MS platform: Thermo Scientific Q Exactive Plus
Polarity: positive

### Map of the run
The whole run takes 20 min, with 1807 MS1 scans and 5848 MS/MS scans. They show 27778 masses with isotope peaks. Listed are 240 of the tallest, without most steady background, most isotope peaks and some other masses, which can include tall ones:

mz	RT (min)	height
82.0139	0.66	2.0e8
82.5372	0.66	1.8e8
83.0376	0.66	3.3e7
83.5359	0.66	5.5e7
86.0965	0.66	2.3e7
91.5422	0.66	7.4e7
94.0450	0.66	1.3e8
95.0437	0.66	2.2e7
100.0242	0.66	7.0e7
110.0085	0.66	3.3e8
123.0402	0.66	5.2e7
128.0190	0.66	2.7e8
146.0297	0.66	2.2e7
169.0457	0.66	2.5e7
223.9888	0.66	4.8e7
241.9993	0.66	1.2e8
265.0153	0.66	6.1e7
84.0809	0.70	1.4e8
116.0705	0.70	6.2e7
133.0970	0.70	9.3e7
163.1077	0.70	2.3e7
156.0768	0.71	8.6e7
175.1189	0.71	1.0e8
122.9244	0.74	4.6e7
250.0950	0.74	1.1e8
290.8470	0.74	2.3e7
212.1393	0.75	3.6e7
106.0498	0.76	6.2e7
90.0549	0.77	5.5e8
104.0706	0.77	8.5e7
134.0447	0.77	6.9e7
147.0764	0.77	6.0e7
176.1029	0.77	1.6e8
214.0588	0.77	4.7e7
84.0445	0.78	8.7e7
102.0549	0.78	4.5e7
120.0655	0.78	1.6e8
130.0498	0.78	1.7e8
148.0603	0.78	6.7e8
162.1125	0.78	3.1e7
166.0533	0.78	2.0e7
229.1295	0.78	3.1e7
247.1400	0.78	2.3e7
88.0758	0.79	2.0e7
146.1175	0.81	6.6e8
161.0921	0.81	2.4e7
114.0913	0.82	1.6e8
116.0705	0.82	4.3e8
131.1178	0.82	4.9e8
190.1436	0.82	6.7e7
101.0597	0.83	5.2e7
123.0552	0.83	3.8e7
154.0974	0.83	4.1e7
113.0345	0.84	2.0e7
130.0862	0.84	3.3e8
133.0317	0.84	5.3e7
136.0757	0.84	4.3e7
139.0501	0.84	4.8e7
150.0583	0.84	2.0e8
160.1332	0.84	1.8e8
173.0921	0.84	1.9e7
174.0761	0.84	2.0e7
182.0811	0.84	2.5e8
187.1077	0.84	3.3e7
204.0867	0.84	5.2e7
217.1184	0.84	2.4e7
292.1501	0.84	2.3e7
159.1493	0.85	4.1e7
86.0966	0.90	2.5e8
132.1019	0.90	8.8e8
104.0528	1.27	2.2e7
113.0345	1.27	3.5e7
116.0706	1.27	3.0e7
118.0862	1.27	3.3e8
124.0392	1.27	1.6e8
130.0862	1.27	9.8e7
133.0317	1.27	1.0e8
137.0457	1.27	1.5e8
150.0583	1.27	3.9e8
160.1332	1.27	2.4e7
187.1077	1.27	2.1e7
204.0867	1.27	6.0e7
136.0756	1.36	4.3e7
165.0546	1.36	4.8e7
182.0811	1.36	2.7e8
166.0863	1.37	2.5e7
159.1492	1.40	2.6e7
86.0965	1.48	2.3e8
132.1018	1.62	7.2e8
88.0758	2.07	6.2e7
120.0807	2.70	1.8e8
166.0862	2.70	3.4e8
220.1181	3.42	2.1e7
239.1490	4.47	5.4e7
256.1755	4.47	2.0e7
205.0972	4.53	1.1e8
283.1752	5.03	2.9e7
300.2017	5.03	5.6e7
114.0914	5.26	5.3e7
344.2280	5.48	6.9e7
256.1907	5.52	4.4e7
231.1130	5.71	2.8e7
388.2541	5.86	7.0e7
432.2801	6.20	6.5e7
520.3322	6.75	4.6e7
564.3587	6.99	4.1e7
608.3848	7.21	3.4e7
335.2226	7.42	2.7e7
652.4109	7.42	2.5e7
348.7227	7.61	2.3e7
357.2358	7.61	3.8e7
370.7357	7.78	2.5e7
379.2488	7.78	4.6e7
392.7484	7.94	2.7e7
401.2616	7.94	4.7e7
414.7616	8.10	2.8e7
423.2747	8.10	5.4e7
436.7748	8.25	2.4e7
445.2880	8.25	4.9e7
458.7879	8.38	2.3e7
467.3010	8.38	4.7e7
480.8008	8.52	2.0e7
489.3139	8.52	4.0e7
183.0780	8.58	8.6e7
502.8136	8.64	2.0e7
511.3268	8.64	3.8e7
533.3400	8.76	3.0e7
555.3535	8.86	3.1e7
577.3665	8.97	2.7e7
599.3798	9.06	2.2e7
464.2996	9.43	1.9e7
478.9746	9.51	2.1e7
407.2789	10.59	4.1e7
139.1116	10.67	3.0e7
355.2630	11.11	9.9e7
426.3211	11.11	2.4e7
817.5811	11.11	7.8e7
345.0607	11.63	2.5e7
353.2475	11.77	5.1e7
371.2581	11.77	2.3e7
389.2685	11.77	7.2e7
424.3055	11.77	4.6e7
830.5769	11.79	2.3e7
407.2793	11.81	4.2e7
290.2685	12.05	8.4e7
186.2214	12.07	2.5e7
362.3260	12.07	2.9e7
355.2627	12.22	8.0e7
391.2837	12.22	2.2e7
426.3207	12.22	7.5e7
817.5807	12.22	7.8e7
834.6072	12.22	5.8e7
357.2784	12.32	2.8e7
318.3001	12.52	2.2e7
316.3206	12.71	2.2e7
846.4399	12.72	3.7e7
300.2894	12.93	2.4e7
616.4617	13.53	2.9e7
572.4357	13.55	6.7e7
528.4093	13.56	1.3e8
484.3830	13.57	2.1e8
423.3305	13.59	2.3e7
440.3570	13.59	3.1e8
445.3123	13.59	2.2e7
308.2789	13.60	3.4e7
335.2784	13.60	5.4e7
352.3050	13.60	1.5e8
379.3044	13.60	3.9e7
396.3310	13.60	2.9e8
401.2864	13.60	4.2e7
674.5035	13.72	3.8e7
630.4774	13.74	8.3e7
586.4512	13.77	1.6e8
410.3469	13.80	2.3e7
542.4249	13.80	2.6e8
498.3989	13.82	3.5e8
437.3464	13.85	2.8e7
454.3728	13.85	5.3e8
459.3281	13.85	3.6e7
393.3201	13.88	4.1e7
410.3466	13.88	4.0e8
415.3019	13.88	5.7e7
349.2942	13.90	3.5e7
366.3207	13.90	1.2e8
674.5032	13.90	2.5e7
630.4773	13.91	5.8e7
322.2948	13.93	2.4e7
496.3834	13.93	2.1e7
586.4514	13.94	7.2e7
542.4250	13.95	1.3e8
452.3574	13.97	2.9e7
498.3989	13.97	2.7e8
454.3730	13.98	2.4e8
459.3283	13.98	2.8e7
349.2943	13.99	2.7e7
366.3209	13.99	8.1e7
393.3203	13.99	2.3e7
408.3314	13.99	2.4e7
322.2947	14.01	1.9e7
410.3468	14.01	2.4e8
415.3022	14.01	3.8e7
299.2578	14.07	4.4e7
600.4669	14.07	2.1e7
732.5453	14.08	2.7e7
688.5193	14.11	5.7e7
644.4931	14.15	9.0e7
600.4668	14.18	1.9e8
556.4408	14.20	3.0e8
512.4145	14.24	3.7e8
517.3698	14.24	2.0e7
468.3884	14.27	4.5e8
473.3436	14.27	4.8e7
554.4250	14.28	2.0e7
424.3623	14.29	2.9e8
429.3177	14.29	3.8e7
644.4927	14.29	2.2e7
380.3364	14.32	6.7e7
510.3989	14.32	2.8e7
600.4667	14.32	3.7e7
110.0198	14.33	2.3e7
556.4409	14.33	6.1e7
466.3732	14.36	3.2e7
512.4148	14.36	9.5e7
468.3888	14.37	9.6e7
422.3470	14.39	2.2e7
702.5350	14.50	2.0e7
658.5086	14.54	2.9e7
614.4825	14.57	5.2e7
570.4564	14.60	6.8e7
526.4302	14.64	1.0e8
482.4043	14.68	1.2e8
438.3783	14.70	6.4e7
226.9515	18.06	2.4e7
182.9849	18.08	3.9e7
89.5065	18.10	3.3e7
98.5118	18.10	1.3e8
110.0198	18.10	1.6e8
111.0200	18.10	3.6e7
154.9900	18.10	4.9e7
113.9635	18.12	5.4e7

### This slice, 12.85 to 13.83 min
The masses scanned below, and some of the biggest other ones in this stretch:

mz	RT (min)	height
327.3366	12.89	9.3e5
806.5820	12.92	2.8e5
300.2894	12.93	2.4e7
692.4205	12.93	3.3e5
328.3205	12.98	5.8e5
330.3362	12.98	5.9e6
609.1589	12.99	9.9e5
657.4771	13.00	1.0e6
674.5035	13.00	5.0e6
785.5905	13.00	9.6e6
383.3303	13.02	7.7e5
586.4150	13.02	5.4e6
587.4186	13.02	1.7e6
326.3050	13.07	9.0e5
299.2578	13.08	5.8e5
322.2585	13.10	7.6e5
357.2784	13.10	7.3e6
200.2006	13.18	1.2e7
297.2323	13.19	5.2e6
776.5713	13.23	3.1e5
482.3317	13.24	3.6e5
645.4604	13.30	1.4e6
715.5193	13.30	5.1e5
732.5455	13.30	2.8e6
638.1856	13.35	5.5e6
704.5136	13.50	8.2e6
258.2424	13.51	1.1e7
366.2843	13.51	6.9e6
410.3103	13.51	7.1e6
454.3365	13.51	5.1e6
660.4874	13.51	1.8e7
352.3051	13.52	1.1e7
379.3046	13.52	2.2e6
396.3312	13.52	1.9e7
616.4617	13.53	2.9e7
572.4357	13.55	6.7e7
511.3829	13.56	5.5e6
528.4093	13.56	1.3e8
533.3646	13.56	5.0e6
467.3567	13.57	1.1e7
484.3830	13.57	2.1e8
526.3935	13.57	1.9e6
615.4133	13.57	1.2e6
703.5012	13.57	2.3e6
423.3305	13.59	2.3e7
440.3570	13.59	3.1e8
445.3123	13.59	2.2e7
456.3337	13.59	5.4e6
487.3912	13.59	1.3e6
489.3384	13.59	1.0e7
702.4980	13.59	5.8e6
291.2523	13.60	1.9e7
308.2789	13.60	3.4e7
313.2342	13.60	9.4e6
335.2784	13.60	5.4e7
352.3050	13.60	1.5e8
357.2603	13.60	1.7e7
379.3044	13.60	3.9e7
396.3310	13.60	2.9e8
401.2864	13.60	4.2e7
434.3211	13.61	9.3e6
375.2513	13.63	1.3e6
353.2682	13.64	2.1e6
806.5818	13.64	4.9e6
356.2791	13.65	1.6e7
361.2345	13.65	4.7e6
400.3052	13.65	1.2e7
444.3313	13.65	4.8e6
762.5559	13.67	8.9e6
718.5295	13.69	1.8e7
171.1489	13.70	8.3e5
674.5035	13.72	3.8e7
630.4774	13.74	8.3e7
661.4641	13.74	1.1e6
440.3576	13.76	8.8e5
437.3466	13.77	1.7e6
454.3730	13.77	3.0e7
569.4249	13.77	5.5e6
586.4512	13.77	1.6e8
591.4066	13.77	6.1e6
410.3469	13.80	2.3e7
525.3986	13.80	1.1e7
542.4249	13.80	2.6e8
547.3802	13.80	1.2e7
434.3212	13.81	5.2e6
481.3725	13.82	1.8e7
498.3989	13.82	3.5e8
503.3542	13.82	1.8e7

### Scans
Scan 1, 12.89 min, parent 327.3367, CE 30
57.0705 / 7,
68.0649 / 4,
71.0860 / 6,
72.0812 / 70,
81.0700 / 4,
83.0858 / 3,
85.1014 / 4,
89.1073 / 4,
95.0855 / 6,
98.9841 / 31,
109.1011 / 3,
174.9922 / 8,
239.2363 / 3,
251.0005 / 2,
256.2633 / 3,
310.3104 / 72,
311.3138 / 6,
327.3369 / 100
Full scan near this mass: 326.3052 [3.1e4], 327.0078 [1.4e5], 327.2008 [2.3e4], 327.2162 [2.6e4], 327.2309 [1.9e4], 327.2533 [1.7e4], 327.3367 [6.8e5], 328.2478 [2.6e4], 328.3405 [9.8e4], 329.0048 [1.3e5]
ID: [M+H]+ of C20H42N2O; a weak lead is palmitoylputrescine, CCCCCCCCCCCCCCCC(=O)NCCCCN or something close to it. Estimated probability 0.61. Likely class: Fatty Acyls.
Ranked candidates for C20H42N2O [M+H]+: palmitoylputrescine, CCCCCCCCCCCCCCCC(=O)NCCCCN, p=0.49; other, p=0.51
Assigned peaks: m/z 327.3369 C20H43N2O+ precursor; m/z 310.3104 C20H40NO+ loss of NH3; m/z 109.1011 C8H13+; m/z 95.0855 C7H11+; m/z 89.1073 C4H13N2+; m/z 85.1014 C6H13+; m/z 83.0858 C6H11+; m/z 81.0700 C6H9+; m/z 72.0812 C4H10N+; m/z 71.0860 C5H11+; m/z 57.0705 C4H9+

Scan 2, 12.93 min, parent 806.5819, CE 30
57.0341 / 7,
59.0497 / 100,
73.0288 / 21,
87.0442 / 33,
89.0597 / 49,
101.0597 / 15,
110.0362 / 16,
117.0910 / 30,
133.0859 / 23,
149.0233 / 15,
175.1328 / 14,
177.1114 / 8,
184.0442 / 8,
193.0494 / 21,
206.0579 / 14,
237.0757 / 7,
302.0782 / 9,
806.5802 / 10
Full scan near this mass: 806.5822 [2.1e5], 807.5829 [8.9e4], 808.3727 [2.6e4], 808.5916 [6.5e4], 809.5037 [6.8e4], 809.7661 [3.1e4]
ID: Small ions: 117.0910 C6H13O2+, 101.0597 C5H9O2+, 89.0597 C4H9O2+, 87.0442 C4H7O2+, 73.0288 C3H5O2+, 59.0497 C3H7O+, 57.0341 C3H5O+. Often a marker: 89.0597 (polyethylene glycol unit); isomers are possible. No formula scored well. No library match.

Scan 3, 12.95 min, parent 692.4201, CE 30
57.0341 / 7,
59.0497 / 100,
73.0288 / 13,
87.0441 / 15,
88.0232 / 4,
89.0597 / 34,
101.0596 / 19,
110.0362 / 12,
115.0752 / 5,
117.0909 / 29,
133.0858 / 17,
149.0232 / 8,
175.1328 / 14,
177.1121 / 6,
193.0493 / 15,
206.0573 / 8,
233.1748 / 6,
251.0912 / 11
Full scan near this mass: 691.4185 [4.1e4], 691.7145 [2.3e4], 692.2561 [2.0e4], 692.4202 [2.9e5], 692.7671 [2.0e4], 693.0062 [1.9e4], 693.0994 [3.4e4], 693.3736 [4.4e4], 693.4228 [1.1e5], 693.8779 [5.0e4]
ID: Small ions: 117.0909 C6H13O2+, 115.0752 C6H11O2+, 101.0596 C5H9O2+, 89.0597 C4H9O2+, 87.0441 C4H7O2+, 73.0288 C3H5O2+, 59.0497 C3H7O+, 57.0341 C3H5O+. Often a marker: 89.0597 (polyethylene glycol unit); isomers are possible. Tentative formulas, best first: C34H62NO13+ 0.37. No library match.

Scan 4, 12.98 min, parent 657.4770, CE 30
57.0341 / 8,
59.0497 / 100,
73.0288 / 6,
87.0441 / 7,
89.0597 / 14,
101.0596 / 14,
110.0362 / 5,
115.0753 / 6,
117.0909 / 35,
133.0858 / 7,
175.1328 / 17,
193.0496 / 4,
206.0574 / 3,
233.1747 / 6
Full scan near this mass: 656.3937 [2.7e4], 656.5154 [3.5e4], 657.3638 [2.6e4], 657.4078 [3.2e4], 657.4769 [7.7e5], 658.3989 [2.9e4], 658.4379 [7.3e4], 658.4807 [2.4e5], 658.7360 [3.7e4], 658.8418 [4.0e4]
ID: [M+H]+ of C33H68O12, probably PPG (11), CC(O)COC(C)COC(C)COC(C)COC(C)COC(C)COC(C)COC(C)COC(C)COC(C)COC(C)CO. Estimated probability 0.87. Likely class: Organooxygen compounds.
Ranked candidates for C33H68O12 [M+H]+: PPG (11), CC(O)COC(C)COC(C)COC(C)COC(C)COC(C)COC(C)COC(C)COC(C)COC(C)COC(C)CO, p=0.87; other, p=0.13
Assigned peaks: m/z 233.1747 C12H25O4+; m/z 175.1328 C9H19O3+; m/z 117.0909 C6H13O2+; m/z 115.0753 C6H11O2+; m/z 101.0596 C5H9O2+; m/z 89.0597 C4H9O2+; m/z 87.0441 C4H7O2+; m/z 73.0288 C3H5O2+; m/z 59.0497 C3H7O+; m/z 57.0341 C3H5O+

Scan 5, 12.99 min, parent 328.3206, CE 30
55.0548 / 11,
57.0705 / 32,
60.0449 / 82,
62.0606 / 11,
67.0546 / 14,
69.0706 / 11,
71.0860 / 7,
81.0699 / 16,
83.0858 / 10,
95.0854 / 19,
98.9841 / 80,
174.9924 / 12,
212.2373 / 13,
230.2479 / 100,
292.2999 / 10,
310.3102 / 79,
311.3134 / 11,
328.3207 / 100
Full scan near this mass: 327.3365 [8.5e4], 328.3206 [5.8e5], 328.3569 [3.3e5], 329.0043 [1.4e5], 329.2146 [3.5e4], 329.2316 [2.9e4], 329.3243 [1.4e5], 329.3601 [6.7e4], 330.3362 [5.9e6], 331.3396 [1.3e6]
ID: Likely formula C20H41NO2 ([M+H]+, ion C20H42NO2+). Estimated probability 0.72.
Assigned peaks: m/z 328.3207 C20H42NO2+ precursor; m/z 310.3102 C20H40NO+ loss of H2O; m/z 292.2999 C20H38N+ loss of 2 H2O; m/z 230.2479 C14H32NO+ loss of C6H10O; m/z 212.2373 C14H30N+; m/z 95.0854 C7H11+; m/z 83.0858 C6H11+; m/z 81.0699 C6H9+; m/z 71.0860 C5H11+; m/z 69.0706 C5H9+; m/z 67.0546 C5H7+; m/z 62.0606 C2H8NO+; m/z 60.0449 C2H6NO+; m/z 57.0705 C4H9+; m/z 55.0548 C4H7+

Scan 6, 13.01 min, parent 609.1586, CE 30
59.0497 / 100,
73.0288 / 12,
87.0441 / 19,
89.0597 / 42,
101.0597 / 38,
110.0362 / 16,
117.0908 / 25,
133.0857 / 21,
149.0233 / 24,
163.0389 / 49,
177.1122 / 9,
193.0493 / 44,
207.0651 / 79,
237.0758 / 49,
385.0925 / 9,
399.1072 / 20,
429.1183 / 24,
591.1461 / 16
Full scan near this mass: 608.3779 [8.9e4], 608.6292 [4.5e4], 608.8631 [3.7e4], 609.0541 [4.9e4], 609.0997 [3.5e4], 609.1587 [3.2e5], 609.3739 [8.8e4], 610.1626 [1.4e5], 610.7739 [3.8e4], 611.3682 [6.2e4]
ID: Best ion formula, uncertain: C31H29O13+. Another ion of the same compound would help confirm this. Estimated probability 0.68.
Assigned peaks: m/z 429.1183 C22H21O9+; m/z 399.1072 C21H19O8+; m/z 385.0925 C20H17O8+; m/z 237.0758 C12H13O5+; m/z 207.0651 C11H11O4+; m/z 193.0493 C10H9O4+; m/z 177.1122 C8H17O4+; m/z 163.0389 C9H7O3+; m/z 149.0233 C8H5O3+; m/z 117.0908 C6H13O2+; m/z 110.0362 C6H6O2+•; m/z 101.0597 C5H9O2+; m/z 89.0597 C4H9O2+; m/z 87.0441 C4H7O2+; m/z 73.0288 C3H5O2+; m/z 59.0497 C3H7O+

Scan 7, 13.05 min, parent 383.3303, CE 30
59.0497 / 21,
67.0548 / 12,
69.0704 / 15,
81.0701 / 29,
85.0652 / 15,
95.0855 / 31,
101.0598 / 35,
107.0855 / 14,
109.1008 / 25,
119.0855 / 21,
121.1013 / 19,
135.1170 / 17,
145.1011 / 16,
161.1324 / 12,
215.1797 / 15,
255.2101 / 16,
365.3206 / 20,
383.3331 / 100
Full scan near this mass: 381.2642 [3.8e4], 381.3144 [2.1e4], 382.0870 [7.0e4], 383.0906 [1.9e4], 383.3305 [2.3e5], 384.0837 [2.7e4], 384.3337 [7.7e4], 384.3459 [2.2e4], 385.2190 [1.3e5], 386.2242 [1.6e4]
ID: Ion formula C27H43O+; adduct and structure open. Estimated probability 0.93. Likely class: Steroids and steroid derivatives.
Ranked candidates: CC(C=CC(=O)C(C)(C)O)C1CCC2C3CCC4CCCCC4(C)C3CCC12C as [M+H-H2O]+, p=0.10; 24S,25-dihydroxycholesterol, CC(CCC(O)C(C)(C)O)C1CCC2C3CC=C4CC(O)CCC4(C)C3CCC12C as [M+H-2H2O]+, p=0.05; 24-oxocholesterol (LMST01010133), CC(C)C(=O)CCC(C)C1CCC2C3CC=C4CC(O)CCC4(C)C3CCC12C as [M+H-H2O]+, p=0.05; 25-epoxycholesterol, CC(CCC1OC1(C)C)C1CCC2C3CC=C4CC(O)CCC4(C)C3CCC12C as [M+H-H2O]+, p=0.03; Dihydroxycholesterol, CC(CCCC(C)C1CCC2C3CC=C4CC(O)CCC4(C)C3CCC12C)C(O)O as [M+H-2H2O]+, p=0.03; other, p=0.74
Assigned peaks: m/z 383.3331 C27H43O+ precursor; m/z 365.3206 C27H41+ loss of H2O; m/z 255.2101 C19H27+; m/z 215.1797 C16H23+; m/z 161.1324 C12H17+; m/z 145.1011 C11H13+; m/z 135.1170 C10H15+; m/z 121.1013 C9H13+; m/z 119.0855 C9H11+; m/z 109.1008 C8H13+; m/z 107.0855 C8H11+; m/z 95.0855 C7H11+; m/z 85.0652 C5H9O+; m/z 81.0701 C6H9+; m/z 69.0704 C5H9+; m/z 67.0548 C5H7+; m/z 59.0497 C3H7O+

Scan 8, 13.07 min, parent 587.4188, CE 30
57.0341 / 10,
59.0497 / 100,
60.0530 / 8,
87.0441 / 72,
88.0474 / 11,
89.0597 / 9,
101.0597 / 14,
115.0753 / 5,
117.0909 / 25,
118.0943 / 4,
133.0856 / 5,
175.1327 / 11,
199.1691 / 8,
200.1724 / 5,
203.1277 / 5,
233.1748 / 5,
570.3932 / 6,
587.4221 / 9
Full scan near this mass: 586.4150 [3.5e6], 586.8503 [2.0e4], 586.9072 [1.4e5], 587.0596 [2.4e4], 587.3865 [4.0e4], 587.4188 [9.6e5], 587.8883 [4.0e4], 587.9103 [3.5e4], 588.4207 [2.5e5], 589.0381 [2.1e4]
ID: Likely formula C28H56O11 ([M+NH4]+, ion C28H60NO11+). What was isolated is the M+1 isotope of that ion. Estimated probability 0.75.

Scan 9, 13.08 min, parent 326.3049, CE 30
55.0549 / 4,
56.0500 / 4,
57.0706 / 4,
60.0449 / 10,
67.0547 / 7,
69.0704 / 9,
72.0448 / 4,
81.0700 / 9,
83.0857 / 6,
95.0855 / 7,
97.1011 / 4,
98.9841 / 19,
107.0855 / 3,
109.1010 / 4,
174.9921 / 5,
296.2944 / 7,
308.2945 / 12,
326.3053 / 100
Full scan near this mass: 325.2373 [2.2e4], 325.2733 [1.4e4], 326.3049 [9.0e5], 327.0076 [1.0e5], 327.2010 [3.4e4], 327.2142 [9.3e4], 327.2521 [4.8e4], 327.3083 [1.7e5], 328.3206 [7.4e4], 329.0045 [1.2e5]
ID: Likely formula C20H39NO2 ([M+H]+, ion C20H40NO2+). Estimated probability 0.79.
Assigned peaks: m/z 326.3053 C20H40NO2+ precursor; m/z 308.2945 C20H38NO+ loss of H2O; m/z 296.2944 C19H38NO+ loss of CH2O; m/z 109.1010 C8H13+; m/z 107.0855 C8H11+; m/z 97.1011 C7H13+; m/z 95.0855 C7H11+; m/z 83.0857 C6H11+; m/z 81.0700 C6H9+; m/z 72.0448 C3H6NO+; m/z 69.0704 C5H9+; m/z 67.0547 C5H7+; m/z 60.0449 C2H6NO+; m/z 57.0706 C4H9+; m/z 56.0500 C3H6N+; m/z 55.0549 C4H7+

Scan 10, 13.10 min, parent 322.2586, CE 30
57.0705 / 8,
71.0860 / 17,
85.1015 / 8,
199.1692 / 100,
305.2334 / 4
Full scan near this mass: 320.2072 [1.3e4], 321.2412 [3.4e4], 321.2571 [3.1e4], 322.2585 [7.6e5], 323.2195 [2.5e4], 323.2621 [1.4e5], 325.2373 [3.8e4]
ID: Likely formula C16H32O5 ([M+NH4]+, ion C16H36NO5+). Much of the strong signal is not assigned to this ion.

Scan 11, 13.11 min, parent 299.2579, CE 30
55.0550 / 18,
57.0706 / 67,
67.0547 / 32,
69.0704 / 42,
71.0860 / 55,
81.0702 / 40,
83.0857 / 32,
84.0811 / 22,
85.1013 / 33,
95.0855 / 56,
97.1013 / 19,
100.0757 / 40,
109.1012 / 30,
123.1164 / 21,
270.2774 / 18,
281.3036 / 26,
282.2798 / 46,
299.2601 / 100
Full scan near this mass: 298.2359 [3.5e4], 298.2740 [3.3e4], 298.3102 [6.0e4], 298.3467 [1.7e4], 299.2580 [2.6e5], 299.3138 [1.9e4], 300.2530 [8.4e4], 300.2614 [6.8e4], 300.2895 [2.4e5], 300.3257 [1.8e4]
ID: Small ions: 123.1164 C9H15+, 109.1012 C8H13+, 97.1013 C7H13+, 95.0855 C7H11+, 85.1013 C6H13+, 84.0811 C5H10N+, 83.0857 C6H11+, 81.0702 C6H9+, 71.0860 C5H11+, 69.0704 C5H9+, 67.0547 C5H7+. Often a marker: 84.0811 (lysine or pipecolate immonium); isomers are possible. No formula scored well. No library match.

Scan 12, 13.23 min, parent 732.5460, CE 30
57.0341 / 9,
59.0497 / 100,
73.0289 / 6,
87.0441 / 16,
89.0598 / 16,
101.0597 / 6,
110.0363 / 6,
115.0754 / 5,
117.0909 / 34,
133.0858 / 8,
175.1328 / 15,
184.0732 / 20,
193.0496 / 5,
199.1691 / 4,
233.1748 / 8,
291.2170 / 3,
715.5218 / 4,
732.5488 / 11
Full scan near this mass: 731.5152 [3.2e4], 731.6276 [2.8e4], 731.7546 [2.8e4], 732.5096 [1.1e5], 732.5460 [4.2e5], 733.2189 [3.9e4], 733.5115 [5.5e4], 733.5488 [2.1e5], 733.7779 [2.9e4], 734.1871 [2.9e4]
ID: [M+NH4]+ of C36H74O13, probably PPG (12), CC(O)COC(C)COC(C)COC(C)COC(C)COC(C)COC(C)COC(C)COC(C)COC(C)COC(C)COC(C)CO. Estimated probability 0.89. Likely class: Organooxygen compounds.
Ranked candidates for C36H74O13 [M+NH4]+: PPG (12), CC(O)COC(C)COC(C)COC(C)COC(C)COC(C)COC(C)COC(C)COC(C)COC(C)COC(C)COC(C)CO, p=0.89; other, p=0.11
Assigned peaks: m/z 732.5488 C36H78NO13+ precursor; m/z 233.1748 C12H25O4+; m/z 199.1691 C12H23O2+; m/z 193.0496 C10H9O4+; m/z 175.1328 C9H19O3+; m/z 117.0909 C6H13O2+; m/z 115.0754 C6H11O2+; m/z 101.0597 C5H9O2+; m/z 89.0598 C4H9O2+; m/z 87.0441 C4H7O2+; m/z 73.0289 C3H5O2+; m/z 59.0497 C3H7O+; m/z 57.0341 C3H5O+

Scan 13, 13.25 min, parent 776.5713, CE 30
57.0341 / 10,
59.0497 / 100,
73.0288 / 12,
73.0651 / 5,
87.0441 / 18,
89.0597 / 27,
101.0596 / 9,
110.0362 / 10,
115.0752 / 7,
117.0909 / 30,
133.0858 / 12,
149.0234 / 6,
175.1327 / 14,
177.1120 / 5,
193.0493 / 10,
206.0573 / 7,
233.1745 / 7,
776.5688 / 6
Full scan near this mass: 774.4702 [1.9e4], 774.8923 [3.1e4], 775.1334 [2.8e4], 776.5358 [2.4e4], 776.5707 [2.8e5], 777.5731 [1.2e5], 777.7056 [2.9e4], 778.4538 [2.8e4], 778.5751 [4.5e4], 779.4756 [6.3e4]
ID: Best ion formula, uncertain: C38H82NO14+. This spectrum alone may not be enough to confirm it. Estimated probability 0.64.
Ranked candidates for C38H78O14 [M+NH4]+: CCCCCCCCCCCCOCCOCCOCCOCCOCCOCCOCCOCCOCCOCCOCCOCCOCCO, p=0.20; other, p=0.80
Assigned peaks: m/z 776.5688 C38H82NO14+ precursor; m/z 233.1745 C12H25O4+; m/z 193.0493 C10H9O4+; m/z 177.1120 C8H17O4+; m/z 175.1327 C9H19O3+; m/z 149.0234 C8H5O3+; m/z 117.0909 C6H13O2+; m/z 115.0752 C6H11O2+; m/z 101.0596 C5H9O2+; m/z 89.0597 C4H9O2+; m/z 87.0441 C4H7O2+; m/z 73.0651 C4H9O+; m/z 73.0288 C3H5O2+; m/z 59.0497 C3H7O+; m/z 57.0341 C3H5O+

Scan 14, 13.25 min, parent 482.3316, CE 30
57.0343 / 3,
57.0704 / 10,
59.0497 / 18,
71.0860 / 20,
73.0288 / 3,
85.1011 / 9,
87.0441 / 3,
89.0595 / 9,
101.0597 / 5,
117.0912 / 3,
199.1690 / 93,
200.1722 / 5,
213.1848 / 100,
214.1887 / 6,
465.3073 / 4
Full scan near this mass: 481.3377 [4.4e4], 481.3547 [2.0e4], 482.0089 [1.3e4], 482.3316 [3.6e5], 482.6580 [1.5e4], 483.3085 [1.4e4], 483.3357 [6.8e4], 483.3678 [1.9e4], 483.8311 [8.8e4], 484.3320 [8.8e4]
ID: Tentative formulas, best first: C23H48NO9+ 0.61. The first would be C23H44O9 as [M+NH4]+. Assuming C23H48NO9+: assigned ions: 465.3073 C23H45O9+, 213.1848 C13H25O2+, 199.1690 C12H23O2+, 101.0597 C5H9O2+, 89.0595 C4H9O2+, 85.1011 C6H13+, 71.0860 C5H11+, 59.0497 C3H7O+, 57.0704 C4H9+. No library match.

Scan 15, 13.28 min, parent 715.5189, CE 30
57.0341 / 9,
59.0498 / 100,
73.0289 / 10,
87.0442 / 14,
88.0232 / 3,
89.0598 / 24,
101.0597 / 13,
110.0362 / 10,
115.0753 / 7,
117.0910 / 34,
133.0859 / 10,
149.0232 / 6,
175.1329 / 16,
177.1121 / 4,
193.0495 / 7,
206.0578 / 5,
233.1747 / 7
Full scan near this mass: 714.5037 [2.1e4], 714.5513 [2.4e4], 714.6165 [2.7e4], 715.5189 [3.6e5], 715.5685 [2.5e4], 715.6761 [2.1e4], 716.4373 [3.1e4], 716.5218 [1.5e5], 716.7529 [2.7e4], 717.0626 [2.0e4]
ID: Elutes with scan 12, and the two masses fit one molecule, C36H74O13, as [M+NH4]+ there and [M+H]+ here. [M+H]+ of C36H74O13, probably PPG (12), CC(O)COC(C)COC(C)COC(C)COC(C)COC(C)COC(C)COC(C)COC(C)COC(C)COC(C)COC(C)CO. Estimated probability 0.73. Likely class: Organooxygen compounds.
Ranked candidates for C36H74O13 [M+H]+: PPG (12), CC(O)COC(C)COC(C)COC(C)COC(C)COC(C)COC(C)COC(C)COC(C)COC(C)COC(C)COC(C)CO, p=0.73; other, p=0.27
Assigned peaks: m/z 233.1747 C12H25O4+; m/z 193.0495 C10H9O4+; m/z 175.1329 C9H19O3+; m/z 149.0232 C8H5O3+; m/z 117.0910 C6H13O2+; m/z 115.0753 C6H11O2+; m/z 110.0362 C6H6O2+•; m/z 101.0597 C5H9O2+; m/z 89.0598 C4H9O2+; m/z 87.0442 C4H7O2+; m/z 73.0289 C3H5O2+; m/z 59.0498 C3H7O+; m/z 57.0341 C3H5O+

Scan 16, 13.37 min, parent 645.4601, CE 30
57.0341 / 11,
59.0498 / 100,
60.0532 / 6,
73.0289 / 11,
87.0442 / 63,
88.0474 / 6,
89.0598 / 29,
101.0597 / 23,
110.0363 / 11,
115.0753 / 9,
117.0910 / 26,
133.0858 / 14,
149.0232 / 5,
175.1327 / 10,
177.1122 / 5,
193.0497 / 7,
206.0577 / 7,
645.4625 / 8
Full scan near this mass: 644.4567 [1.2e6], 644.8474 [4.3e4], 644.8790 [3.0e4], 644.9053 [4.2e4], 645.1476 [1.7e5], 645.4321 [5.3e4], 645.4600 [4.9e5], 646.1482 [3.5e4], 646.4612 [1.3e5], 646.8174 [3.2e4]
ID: Best ion formula, uncertain: C31H66NO12+. What was isolated is the M+1 isotope of that ion. Estimated probability 0.69. The spectrum may be mixed.

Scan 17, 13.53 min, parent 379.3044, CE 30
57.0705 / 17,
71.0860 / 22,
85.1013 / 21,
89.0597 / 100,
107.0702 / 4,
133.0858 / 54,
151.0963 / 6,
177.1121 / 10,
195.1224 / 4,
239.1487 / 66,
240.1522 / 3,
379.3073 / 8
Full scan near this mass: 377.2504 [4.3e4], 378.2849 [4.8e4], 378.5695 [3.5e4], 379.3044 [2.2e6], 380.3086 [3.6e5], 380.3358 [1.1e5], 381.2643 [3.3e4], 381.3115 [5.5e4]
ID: [M+H]+ of C20H42O6; a weak lead is 2-[2-[2-[2-(2-decoxyethoxy)ethoxy]ethoxy]ethoxy]ethanol, CCCCCCCCCCOCCOCCOCCOCCOCCO or something close to it. Estimated probability 0.62. Likely class: Organooxygen compounds.
Assigned peaks: m/z 379.3073 C20H43O6+ precursor; m/z 239.1487 C10H23O6+; m/z 195.1224 C8H19O5+; m/z 177.1121 C8H17O4+; m/z 151.0963 C6H15O4+; m/z 107.0702 C4H11O3+; m/z 89.0597 C4H9O2+; m/z 85.1013 C6H13+; m/z 71.0860 C5H11+; m/z 57.0705 C4H9+

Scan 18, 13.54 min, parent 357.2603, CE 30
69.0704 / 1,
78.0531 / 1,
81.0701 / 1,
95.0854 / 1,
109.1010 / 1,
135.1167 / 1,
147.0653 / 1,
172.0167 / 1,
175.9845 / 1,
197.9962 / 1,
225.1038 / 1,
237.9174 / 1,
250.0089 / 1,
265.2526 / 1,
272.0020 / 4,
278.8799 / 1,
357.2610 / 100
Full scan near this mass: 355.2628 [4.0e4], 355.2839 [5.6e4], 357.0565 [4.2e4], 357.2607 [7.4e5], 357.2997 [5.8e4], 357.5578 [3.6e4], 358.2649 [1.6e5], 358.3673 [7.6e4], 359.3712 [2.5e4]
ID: Ion formula C18H38NaO5+; adduct and structure open. Another ion of the same compound would help confirm this.

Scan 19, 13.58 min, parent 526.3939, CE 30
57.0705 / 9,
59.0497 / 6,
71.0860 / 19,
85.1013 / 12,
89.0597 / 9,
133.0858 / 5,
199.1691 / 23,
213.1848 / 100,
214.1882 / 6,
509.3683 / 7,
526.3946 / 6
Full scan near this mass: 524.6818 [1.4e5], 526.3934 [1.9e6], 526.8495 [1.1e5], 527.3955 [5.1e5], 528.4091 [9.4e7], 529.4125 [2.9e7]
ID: Best ion formula, uncertain: C26H56NO9+. This spectrum alone may not be enough to confirm it. Estimated probability 0.53.
Ranked candidates for C26H52O9 [M+NH4]+: CCCCCCCCCCCC(=O)OCCOCCOCCOCCOCCOCCOCCO, p=0.30; other, p=0.70
Assigned peaks: m/z 526.3946 C26H56NO9+ precursor; m/z 509.3683 C26H53O9+ loss of NH3; m/z 213.1848 C13H25O2+; m/z 199.1691 C12H23O2+; m/z 89.0597 C4H9O2+; m/z 85.1013 C6H13+; m/z 71.0860 C5H11+; m/z 59.0497 C3H7O+; m/z 57.0705 C4H9+

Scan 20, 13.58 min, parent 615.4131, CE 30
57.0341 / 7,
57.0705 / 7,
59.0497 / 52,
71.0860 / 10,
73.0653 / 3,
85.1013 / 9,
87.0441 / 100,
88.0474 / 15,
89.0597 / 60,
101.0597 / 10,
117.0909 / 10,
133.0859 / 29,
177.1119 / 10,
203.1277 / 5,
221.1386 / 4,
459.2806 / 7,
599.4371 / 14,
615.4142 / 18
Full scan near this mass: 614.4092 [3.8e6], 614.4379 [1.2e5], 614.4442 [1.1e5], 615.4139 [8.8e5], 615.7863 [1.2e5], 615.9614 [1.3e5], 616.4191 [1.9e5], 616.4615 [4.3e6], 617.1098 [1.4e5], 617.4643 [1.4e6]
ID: Small ions: 117.0909 C6H13O2+, 101.0597 C5H9O2+, 89.0597 C4H9O2+, 87.0441 C4H7O2+, 85.1013 C6H13+, 71.0860 C5H11+, 59.0497 C3H7O+, 57.0705 C4H9+, 57.0341 C3H5O+. Often a marker: 89.0597 (polyethylene glycol unit); isomers are possible. No formula scored well. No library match.

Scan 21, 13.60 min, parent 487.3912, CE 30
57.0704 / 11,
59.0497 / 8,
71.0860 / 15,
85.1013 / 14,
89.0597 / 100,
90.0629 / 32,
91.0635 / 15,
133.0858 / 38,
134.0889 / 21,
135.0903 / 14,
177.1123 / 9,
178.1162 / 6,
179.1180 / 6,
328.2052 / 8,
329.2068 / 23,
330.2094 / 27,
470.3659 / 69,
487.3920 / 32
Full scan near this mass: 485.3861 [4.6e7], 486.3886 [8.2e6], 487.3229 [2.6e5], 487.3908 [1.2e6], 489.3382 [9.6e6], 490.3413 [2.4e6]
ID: Losses from the precursor: NH3 to 470.3659. Small ions: 89.0597 C4H9O2+, 85.1013 C6H13+, 71.0860 C5H11+, 59.0497 C3H7O+, 57.0704 C4H9+. Often a marker: 89.0597 (polyethylene glycol unit); isomers are possible. No formula scored well. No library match.

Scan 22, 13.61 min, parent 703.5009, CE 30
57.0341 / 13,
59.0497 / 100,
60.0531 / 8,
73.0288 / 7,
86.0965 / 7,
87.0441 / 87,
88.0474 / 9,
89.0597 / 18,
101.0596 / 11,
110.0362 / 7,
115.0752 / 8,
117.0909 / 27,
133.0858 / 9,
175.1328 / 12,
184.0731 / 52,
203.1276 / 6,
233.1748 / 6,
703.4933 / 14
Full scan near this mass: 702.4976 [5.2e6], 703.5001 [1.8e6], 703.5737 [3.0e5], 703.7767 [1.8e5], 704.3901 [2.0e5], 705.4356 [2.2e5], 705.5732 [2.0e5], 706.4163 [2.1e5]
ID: Tentative formulas, best first: C37H72N2O8P+ 0.52. The first would be C37H71N2O8P as [M+H]+. Assuming C37H72N2O8P+: assigned product ions: 233.1748 C12H25O4+, 203.1276 C10H19O4+, 184.0731 C5H15NO4P+, 175.1328 C9H19O3+, 117.0909 C6H13O2+, 115.0752 C6H11O2+, 101.0596 C5H9O2+, 87.0441 C4H7O2+, 86.0965 C5H12N+, 73.0288 C3H5O2+, 59.0497 C3H7O+, 57.0341 C3H5O+. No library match.

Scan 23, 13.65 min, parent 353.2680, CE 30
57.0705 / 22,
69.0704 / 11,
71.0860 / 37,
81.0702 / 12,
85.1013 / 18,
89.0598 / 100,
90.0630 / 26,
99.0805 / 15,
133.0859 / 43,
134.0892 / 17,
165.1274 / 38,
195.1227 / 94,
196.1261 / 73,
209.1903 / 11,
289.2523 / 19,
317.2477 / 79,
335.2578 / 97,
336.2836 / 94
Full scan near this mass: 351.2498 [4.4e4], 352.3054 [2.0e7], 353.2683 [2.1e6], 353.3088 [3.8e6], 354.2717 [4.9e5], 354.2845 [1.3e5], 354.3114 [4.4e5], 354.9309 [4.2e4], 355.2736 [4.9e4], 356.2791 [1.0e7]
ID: Likely formula C21H36O4 ([M+H]+, ion C21H37O4+). Estimated probability 0.83. The spectrum may be mixed.
Assigned peaks: m/z 335.2578 C21H35O3+ loss of H2O; m/z 317.2477 C21H33O2+ loss of 2 H2O; m/z 289.2523 C20H33O+ loss of CH2O2 + H2O; m/z 209.1903 C14H25O+; m/z 165.1274 C11H17O+; m/z 99.0805 C6H11O+; m/z 85.1013 C6H13+; m/z 81.0702 C6H9+; m/z 71.0860 C5H11+; m/z 69.0704 C5H9+; m/z 57.0705 C4H9+

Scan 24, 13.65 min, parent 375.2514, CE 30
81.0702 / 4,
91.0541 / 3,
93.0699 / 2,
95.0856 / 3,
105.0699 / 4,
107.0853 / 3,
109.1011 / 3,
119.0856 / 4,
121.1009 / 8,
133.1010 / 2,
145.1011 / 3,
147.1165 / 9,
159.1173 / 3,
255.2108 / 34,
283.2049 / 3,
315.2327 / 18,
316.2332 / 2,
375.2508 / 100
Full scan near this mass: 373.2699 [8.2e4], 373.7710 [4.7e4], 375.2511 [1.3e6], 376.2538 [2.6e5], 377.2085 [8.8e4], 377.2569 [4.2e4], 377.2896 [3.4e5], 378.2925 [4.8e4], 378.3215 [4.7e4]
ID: Comes out with scan 23, and the two masses fit one molecule, C21H36O4, as [M+H]+ there and [M+Na]+ here. That would make the ion C21H36NaO4+.
Assigned peaks: m/z 375.2508 C21H36NaO4+ precursor; m/z 315.2327 C21H31O2+; m/z 283.2049 C20H27O+; m/z 255.2108 C19H27+; m/z 159.1173 C12H15+; m/z 147.1165 C11H15+; m/z 145.1011 C11H13+; m/z 121.1009 C9H13+; m/z 119.0856 C9H11+; m/z 109.1011 C8H13+; m/z 107.0853 C8H11+; m/z 105.0699 C8H9+; m/z 95.0856 C7H11+; m/z 93.0699 C7H9+; m/z 91.0541 C7H7+; m/z 81.0702 C6H9+

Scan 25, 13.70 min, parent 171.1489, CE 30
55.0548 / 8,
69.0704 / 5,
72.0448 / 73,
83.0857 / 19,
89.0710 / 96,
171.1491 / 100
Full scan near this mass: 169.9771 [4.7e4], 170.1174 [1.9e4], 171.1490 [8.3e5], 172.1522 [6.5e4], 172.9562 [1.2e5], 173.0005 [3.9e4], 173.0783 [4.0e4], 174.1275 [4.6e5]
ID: Likely formula C9H18N2O ([M+H]+, ion C9H19N2O+). Estimated probability 0.90.
Ranked candidates for C9H18N2O [M+H]+: 3-Cyclohexyl-1,1-dimethylurea, CN(C)C(=O)NC1CCCCC1, p=0.28; other, p=0.72
Assigned peaks: m/z 171.1491 C9H19N2O+ precursor; m/z 89.0710 C3H9N2O+ loss of C6H10; m/z 83.0857 C6H11+ loss of C3H8N2O; m/z 72.0448 C3H6NO+ loss of C6H13N; m/z 69.0704 C5H9+; m/z 55.0548 C4H7+

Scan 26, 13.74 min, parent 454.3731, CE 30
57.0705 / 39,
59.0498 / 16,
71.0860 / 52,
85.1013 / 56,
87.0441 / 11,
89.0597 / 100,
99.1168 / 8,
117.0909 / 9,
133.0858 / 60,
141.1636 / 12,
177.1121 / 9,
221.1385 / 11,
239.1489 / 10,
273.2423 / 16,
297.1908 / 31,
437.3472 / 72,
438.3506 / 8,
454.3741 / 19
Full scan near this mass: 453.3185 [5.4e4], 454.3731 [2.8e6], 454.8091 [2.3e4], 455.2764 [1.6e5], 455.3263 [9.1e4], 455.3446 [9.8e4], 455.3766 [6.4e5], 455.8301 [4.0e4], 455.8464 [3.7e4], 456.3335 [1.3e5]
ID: Likely formula C23H48O7 ([M+NH4]+, ion C23H52NO7+). Estimated probability 0.96. Likely class: Organooxygen compounds.
Ranked candidates for C23H48O7 [M+NH4]+: CCCCCCCCCCOCC(C)OCCOCCOCCOCCOCCO (in silico), p=0.17; other, p=0.83
Assigned peaks: m/z 454.3741 C23H52NO7+ precursor; m/z 437.3472 C23H49O7+ loss of NH3; m/z 297.1908 C13H29O7+; m/z 239.1489 C10H23O6+; m/z 221.1385 C10H21O5+; m/z 177.1121 C8H17O4+; m/z 141.1636 C10H21+; m/z 117.0909 C6H13O2+; m/z 99.1168 C7H15+; m/z 89.0597 C4H9O2+; m/z 87.0441 C4H7O2+; m/z 85.1013 C6H13+; m/z 71.0860 C5H11+; m/z 59.0498 C3H7O+; m/z 57.0705 C4H9+

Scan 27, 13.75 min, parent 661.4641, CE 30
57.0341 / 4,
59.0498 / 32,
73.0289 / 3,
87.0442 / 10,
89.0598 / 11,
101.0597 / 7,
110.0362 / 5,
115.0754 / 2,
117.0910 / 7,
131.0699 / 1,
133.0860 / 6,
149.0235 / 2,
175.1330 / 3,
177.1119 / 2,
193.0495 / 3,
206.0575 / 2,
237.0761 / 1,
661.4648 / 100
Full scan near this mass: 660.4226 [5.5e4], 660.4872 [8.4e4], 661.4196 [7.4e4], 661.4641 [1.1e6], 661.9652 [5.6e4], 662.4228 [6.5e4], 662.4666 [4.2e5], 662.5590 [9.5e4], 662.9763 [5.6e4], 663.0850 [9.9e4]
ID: Small ions: 117.0910 C6H13O2+, 115.0754 C6H11O2+, 101.0597 C5H9O2+, 89.0598 C4H9O2+, 87.0442 C4H7O2+, 73.0289 C3H5O2+, 59.0498 C3H7O+, 57.0341 C3H5O+. Often a marker: 89.0598 (polyethylene glycol unit); isomers are possible. Tentative formulas, best first: C37H66NaO8+ 0.48. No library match.

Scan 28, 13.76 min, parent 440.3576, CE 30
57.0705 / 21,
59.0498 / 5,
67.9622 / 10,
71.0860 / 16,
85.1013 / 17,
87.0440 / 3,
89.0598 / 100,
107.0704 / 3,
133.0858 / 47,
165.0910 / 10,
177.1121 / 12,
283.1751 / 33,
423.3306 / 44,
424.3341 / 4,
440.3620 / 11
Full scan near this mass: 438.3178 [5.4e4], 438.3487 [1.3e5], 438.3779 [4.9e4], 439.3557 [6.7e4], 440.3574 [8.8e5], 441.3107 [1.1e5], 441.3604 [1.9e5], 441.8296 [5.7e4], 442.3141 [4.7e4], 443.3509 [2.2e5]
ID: Likely formula C22H46O7 ([M+NH4]+, ion C22H50NO7+). Estimated probability 0.95. Likely class: Organooxygen compounds.
Ranked candidates for C22H46O7 [M+NH4]+: CCCCCCCCCCOCCOCCOCCOCCOCCOCCO, p=0.45; CC(C)CCCCCCCOCCOCCOCCOCCOCCOCCO, p=0.06; other, p=0.49
Assigned peaks: m/z 440.3620 C22H50NO7+ precursor; m/z 423.3306 C22H47O7+ loss of NH3; m/z 283.1751 C12H27O7+; m/z 177.1121 C8H17O4+; m/z 165.0910 C10H13O2+; m/z 89.0598 C4H9O2+; m/z 85.1013 C6H13+; m/z 71.0860 C5H11+; m/z 59.0498 C3H7O+; m/z 57.0705 C4H9+

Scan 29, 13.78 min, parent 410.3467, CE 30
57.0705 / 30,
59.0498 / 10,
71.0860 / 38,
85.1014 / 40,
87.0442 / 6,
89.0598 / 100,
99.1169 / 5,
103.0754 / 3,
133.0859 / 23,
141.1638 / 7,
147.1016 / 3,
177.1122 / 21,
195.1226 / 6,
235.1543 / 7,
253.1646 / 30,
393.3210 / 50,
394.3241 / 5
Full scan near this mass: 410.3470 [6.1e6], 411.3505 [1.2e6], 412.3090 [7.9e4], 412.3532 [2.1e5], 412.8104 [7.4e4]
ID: Likely formula C21H44O6 ([M+NH4]+, ion C21H48NO6+). Estimated probability 0.98. Likely class: Organooxygen compounds.
Ranked candidates for C21H44O6 [M+NH4]+: CCCCCCCCCCOCCCOCCOCCOCCOCCO (in silico), p=0.06; CCCCCCCCCCOCC(C)OCCOCCOCCOCCO (in silico), p=0.05; other, p=0.89
Assigned peaks: m/z 393.3210 C21H45O6+ loss of NH3; m/z 253.1646 C11H25O6+; m/z 195.1226 C8H19O5+; m/z 141.1638 C10H21+; m/z 99.1169 C7H15+; m/z 87.0442 C4H7O2+; m/z 85.1014 C6H13+; m/z 71.0860 C5H11+; m/z 59.0498 C3H7O+; m/z 57.0705 C4H9+

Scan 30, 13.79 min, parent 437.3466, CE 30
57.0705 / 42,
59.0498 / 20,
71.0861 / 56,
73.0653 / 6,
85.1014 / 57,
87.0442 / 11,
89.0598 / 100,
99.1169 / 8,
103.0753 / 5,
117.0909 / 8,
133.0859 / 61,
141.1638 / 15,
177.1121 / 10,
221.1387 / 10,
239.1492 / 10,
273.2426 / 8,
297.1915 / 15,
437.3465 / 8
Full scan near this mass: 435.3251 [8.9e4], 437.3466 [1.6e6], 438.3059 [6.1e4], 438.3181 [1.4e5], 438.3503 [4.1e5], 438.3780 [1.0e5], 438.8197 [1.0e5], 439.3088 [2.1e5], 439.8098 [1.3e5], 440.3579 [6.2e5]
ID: Comes out with scan 26, and together they fit one molecule, C23H48O7, as [M+NH4]+ there and [M+H]+ here. [M+H]+ of C23H48O7; a weak lead is CCCCCCCCCCCOCCOCCOCCOCCOCCOCCO or something close to it. Estimated probability 0.58. Likely class: Organooxygen compounds.
Assigned peaks: m/z 437.3465 C23H49O7+ precursor; m/z 297.1915 C13H29O7+; m/z 273.2426 C16H33O3+; m/z 239.1492 C10H23O6+; m/z 221.1387 C10H21O5+; m/z 177.1121 C8H17O4+; m/z 141.1638 C10H21+; m/z 117.0909 C6H13O2+; m/z 103.0753 C5H11O2+; m/z 99.1169 C7H15+; m/z 89.0598 C4H9O2+; m/z 87.0442 C4H7O2+; m/z 85.1014 C6H13+; m/z 73.0653 C4H9O+; m/z 71.0861 C5H11+; m/z 59.0498 C3H7O+; m/z 57.0705 C4H9+

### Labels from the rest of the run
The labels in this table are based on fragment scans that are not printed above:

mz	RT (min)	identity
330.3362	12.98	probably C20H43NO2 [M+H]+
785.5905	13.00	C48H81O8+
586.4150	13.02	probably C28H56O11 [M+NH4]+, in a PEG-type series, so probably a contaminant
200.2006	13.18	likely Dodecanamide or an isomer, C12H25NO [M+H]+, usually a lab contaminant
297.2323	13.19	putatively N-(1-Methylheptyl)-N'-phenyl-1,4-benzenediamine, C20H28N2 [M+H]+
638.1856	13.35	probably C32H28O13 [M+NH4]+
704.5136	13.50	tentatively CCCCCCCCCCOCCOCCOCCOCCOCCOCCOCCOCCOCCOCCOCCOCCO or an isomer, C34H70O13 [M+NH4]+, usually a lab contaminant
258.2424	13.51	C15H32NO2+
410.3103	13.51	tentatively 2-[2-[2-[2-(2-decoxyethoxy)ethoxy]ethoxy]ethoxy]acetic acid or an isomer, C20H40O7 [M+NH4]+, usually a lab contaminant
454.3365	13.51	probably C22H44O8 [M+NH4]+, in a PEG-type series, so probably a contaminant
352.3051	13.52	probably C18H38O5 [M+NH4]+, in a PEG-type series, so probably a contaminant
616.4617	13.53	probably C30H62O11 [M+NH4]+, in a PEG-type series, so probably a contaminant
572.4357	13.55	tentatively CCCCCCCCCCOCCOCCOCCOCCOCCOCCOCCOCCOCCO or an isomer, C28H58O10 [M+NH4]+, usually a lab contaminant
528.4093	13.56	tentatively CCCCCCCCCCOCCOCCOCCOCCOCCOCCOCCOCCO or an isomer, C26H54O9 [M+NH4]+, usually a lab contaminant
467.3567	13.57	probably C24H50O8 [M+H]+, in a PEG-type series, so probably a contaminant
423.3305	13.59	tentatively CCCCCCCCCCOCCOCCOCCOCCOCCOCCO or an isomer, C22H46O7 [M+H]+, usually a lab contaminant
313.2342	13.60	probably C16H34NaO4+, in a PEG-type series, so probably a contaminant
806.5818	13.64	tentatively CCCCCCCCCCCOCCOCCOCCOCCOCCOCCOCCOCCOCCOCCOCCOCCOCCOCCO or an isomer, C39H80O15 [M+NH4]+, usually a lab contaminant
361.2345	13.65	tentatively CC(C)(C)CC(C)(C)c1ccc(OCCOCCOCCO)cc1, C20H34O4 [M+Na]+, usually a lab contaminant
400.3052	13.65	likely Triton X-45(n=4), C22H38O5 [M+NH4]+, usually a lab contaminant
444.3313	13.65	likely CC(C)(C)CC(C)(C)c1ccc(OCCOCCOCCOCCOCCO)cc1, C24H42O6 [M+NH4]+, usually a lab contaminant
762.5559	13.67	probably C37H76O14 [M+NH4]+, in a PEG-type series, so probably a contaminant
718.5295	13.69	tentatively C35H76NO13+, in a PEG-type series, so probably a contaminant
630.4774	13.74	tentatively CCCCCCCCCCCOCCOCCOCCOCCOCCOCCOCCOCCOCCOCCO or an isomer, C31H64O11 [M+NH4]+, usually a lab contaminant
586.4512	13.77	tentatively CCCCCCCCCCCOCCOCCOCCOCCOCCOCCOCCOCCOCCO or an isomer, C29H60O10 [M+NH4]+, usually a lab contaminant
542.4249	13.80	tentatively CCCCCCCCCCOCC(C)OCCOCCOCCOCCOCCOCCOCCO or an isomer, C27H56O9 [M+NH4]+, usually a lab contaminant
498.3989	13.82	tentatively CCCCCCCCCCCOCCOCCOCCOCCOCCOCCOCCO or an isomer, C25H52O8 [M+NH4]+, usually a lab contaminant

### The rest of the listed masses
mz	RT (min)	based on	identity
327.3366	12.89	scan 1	tentatively palmitoylputrescine or an isomer, C20H42N2O [M+H]+
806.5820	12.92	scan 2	unknown
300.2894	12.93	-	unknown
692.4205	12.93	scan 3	unknown
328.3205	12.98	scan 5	probably C20H41NO2 [M+H]+
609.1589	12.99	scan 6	tentatively C31H29O13+
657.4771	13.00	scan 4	likely PPG (11), C33H68O12 [M+H]+, usually a lab contaminant
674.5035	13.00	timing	probably [M+NH4]+ of the molecule that gives 657.4771 (likely PPG (11)), usually a lab contaminant
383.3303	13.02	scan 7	C27H43O+
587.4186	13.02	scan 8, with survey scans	probably an isotope peak of 586.4150
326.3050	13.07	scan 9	probably C20H39NO2 [M+H]+
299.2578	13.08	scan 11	unknown
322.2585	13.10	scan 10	probably C16H32O5 [M+NH4]+ (the spectrum may be mixed)
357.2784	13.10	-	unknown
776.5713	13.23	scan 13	tentatively C38H82NO14+
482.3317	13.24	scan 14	unknown
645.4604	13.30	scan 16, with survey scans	probably an isotope peak of 644.4569
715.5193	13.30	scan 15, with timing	probably [M+H]+ of the molecule that gives 732.5455 (likely PPG (12)), usually a lab contaminant
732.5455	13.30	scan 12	likely PPG (12), C36H74O13 [M+NH4]+, usually a lab contaminant
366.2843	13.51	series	probably a PEG-type polymer or detergent, in a series with steps of C2H4O
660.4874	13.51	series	probably a PEG-type polymer or detergent, in a series with steps of C2H4O
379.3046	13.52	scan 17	tentatively 2-[2-[2-[2-(2-decoxyethoxy)ethoxy]ethoxy]ethoxy]ethanol or an isomer, C20H42O6 [M+H]+, usually a lab contaminant
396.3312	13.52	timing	probably [M+NH4]+ of the molecule that gives 379.3046 (C20H42O6), usually a lab contaminant
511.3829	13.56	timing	probably [M+H]+ of the molecule that gives 528.4093 (tentatively CCCCCCCCCCOCCOCCOCCOCCOCCOCCOCCOCCO or an isomer), usually a lab contaminant
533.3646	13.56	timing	probably [M+Na]+ of the molecule that gives 528.4093 (tentatively CCCCCCCCCCOCCOCCOCCOCCOCCOCCOCCOCCO or an isomer), usually a lab contaminant
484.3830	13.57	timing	probably [M+NH4]+ of the molecule that gives 467.3567 (C24H50O8), in a PEG-type series, so probably a contaminant
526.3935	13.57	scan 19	tentatively C26H56NO9+
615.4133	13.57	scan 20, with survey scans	probably an isotope peak of 614.4096
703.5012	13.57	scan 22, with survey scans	probably an isotope peak of 702.4980
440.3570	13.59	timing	probably [M+NH4]+ of the molecule that gives 423.3305 (tentatively CCCCCCCCCCOCCOCCOCCOCCOCCOCCO or an isomer), usually a lab contaminant
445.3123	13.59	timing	probably [M+Na]+ of the molecule that gives 423.3305 (tentatively CCCCCCCCCCOCCOCCOCCOCCOCCOCCO or an isomer), usually a lab contaminant
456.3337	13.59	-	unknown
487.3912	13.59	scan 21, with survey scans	probably an isotope peak of 484.3830
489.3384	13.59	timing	probably [M+Na]+ of the molecule that gives 467.3567 (C24H50O8), in a PEG-type series, so probably a contaminant
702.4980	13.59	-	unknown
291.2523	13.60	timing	probably [M+H]+ of the molecule that gives 313.2342 (C16H34O4), in a PEG-type series, so probably a contaminant
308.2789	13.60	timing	probably [M+NH4]+ of the molecule that gives 313.2342 (C16H34O4), in a PEG-type series, so probably a contaminant
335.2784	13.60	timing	probably [M+H]+ of the molecule that gives 357.2603 (C18H38O5), in a PEG-type series, so probably a contaminant
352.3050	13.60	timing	probably [M+NH4]+ of the molecule that gives 357.2603 (C18H38O5), in a PEG-type series, so probably a contaminant
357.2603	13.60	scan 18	probably C18H38NaO5+, which with 335.2784 and 352.3050 fits [M+Na]+ of C18H38O5, in a PEG-type series, so probably a contaminant
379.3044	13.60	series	probably a PEG-type polymer or detergent, in a series with steps of C2H4O
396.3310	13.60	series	probably a PEG-type polymer or detergent, in a series with steps of C2H4O
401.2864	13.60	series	probably a PEG-type polymer or detergent, in a series with steps of C2H4O
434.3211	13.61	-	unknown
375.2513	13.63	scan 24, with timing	probably [M+Na]+ of the molecule that gives 353.2682 (C21H36O4)
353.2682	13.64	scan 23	probably C21H36O4 [M+H]+ (the spectrum may be mixed)
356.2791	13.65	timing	probably [M+NH4]+ of the molecule that gives 361.2345 (tentatively CC(C)(C)CC(C)(C)c1ccc(OCCOCCOCCO)cc1), usually a lab contaminant
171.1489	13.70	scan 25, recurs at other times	probably C9H18N2O [M+H]+ (perhaps background, or a peak's tail)
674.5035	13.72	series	probably a PEG-type polymer or detergent, in a series with steps of C2H4O
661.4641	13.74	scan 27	unknown
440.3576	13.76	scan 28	probably C22H46O7 [M+NH4]+
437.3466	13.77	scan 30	tentatively CCCCCCCCCCCOCCOCCOCCOCCOCCOCCO or an isomer, C23H48O7 [M+H]+, usually a lab contaminant
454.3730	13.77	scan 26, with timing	probably [M+NH4]+ of the molecule that gives 437.3466 (tentatively CCCCCCCCCCCOCCOCCOCCOCCOCCOCCO or an isomer), usually a lab contaminant
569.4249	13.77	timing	probably [M+H]+ of the molecule that gives 586.4512 (tentatively CCCCCCCCCCCOCCOCCOCCOCCOCCOCCOCCOCCOCCO or an isomer), usually a lab contaminant
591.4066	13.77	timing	probably [M+Na]+ of the molecule that gives 586.4512 (tentatively CCCCCCCCCCCOCCOCCOCCOCCOCCOCCOCCOCCOCCO or an isomer), usually a lab contaminant
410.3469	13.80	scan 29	probably C21H44O6 [M+NH4]+, in a PEG-type series, so probably a contaminant
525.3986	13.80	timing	probably [M+H]+ of the molecule that gives 542.4249 (tentatively CCCCCCCCCCOCC(C)OCCOCCOCCOCCOCCOCCOCCO or an isomer), usually a lab contaminant
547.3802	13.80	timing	probably [M+Na]+ of the molecule that gives 542.4249 (tentatively CCCCCCCCCCOCC(C)OCCOCCOCCOCCOCCOCCOCCO or an isomer), usually a lab contaminant
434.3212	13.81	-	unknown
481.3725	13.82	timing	probably [M+H]+ of the molecule that gives 498.3989 (tentatively CCCCCCCCCCCOCCOCCOCCOCCOCCOCCOCCO or an isomer), usually a lab contaminant
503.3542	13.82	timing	probably [M+Na]+ of the molecule that gives 498.3989 (tentatively CCCCCCCCCCCOCCOCCOCCOCCOCCOCCOCCO or an isomer), usually a lab contaminant

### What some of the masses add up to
- At 13.00 min, 2 masses probably come from one molecule, likely PPG (11) (C33H68O12), usually a lab contaminant: 657.4771 [M+H]+ and 674.5035 [M+NH4]+.
- At 13.30 min, 2 masses probably come from one molecule, likely PPG (12) (C36H74O13), usually a lab contaminant: 732.5455 [M+NH4]+ and 715.5193 [M+H]+.
- At 13.52 min, 2 masses probably come from one molecule, tentatively 2-[2-[2-[2-(2-decoxyethoxy)ethoxy]ethoxy]ethoxy]ethanol or an isomer (C20H42O6), usually a lab contaminant: 379.3046 [M+H]+ and 396.3312 [M+NH4]+.
- At 13.56 min, 3 masses probably come from one molecule, tentatively CCCCCCCCCCOCCOCCOCCOCCOCCOCCOCCOCCO or an isomer (C26H54O9), usually a lab contaminant: 528.4093 [M+NH4]+, 511.3829 [M+H]+ and 533.3646 [M+Na]+.
- At 13.57 min, 3 masses probably come from one molecule, C24H50O8, in a PEG-type series, so probably a contaminant: 467.3567 [M+H]+, 489.3384 [M+Na]+ and 484.3830 [M+NH4]+.
- At 13.59 min, 3 masses probably come from one molecule, tentatively CCCCCCCCCCOCCOCCOCCOCCOCCOCCO or an isomer (C22H46O7), usually a lab contaminant: 423.3305 [M+H]+, 445.3123 [M+Na]+ and 440.3570 [M+NH4]+.
- At 13.60 min, 3 masses probably come from one molecule, C18H38O5, in a PEG-type series, so probably a contaminant: 357.2603 [M+Na]+, 335.2784 [M+H]+ and 352.3050 [M+NH4]+.
- At 13.60 min, 3 masses probably come from one molecule, C16H34O4, in a PEG-type series, so probably a contaminant: 313.2342 [M+Na]+, 291.2523 [M+H]+ and 308.2789 [M+NH4]+.
- At 13.64 min, 2 masses probably come from one molecule, C21H36O4: 353.2682 [M+H]+ and 375.2513 [M+Na]+.
- At 13.65 min, 2 masses probably come from one molecule, tentatively CC(C)(C)CC(C)(C)c1ccc(OCCOCCOCCO)cc1 (C20H34O4), usually a lab contaminant: 361.2345 [M+Na]+ and 356.2791 [M+NH4]+.
- At 13.77 min, 2 masses probably come from one molecule, tentatively CCCCCCCCCCCOCCOCCOCCOCCOCCOCCO or an isomer (C23H48O7), usually a lab contaminant: 437.3466 [M+H]+ and 454.3730 [M+NH4]+.
- At 13.77 min, 3 masses probably come from one molecule, tentatively CCCCCCCCCCCOCCOCCOCCOCCOCCOCCOCCOCCOCCO or an isomer (C29H60O10), usually a lab contaminant: 586.4512 [M+NH4]+, 569.4249 [M+H]+ and 591.4066 [M+Na]+.
- At 13.80 min, 3 masses probably come from one molecule, tentatively CCCCCCCCCCOCC(C)OCCOCCOCCOCCOCCOCCOCCO or an isomer (C27H56O9), usually a lab contaminant: 542.4249 [M+NH4]+, 525.3986 [M+H]+ and 547.3802 [M+Na]+.
- At 13.82 min, 3 masses probably come from one molecule, tentatively CCCCCCCCCCCOCCOCCOCCOCCOCCOCCOCCO or an isomer (C25H52O8), usually a lab contaminant: 498.3989 [M+NH4]+, 481.3725 [M+H]+ and 503.3542 [M+Na]+.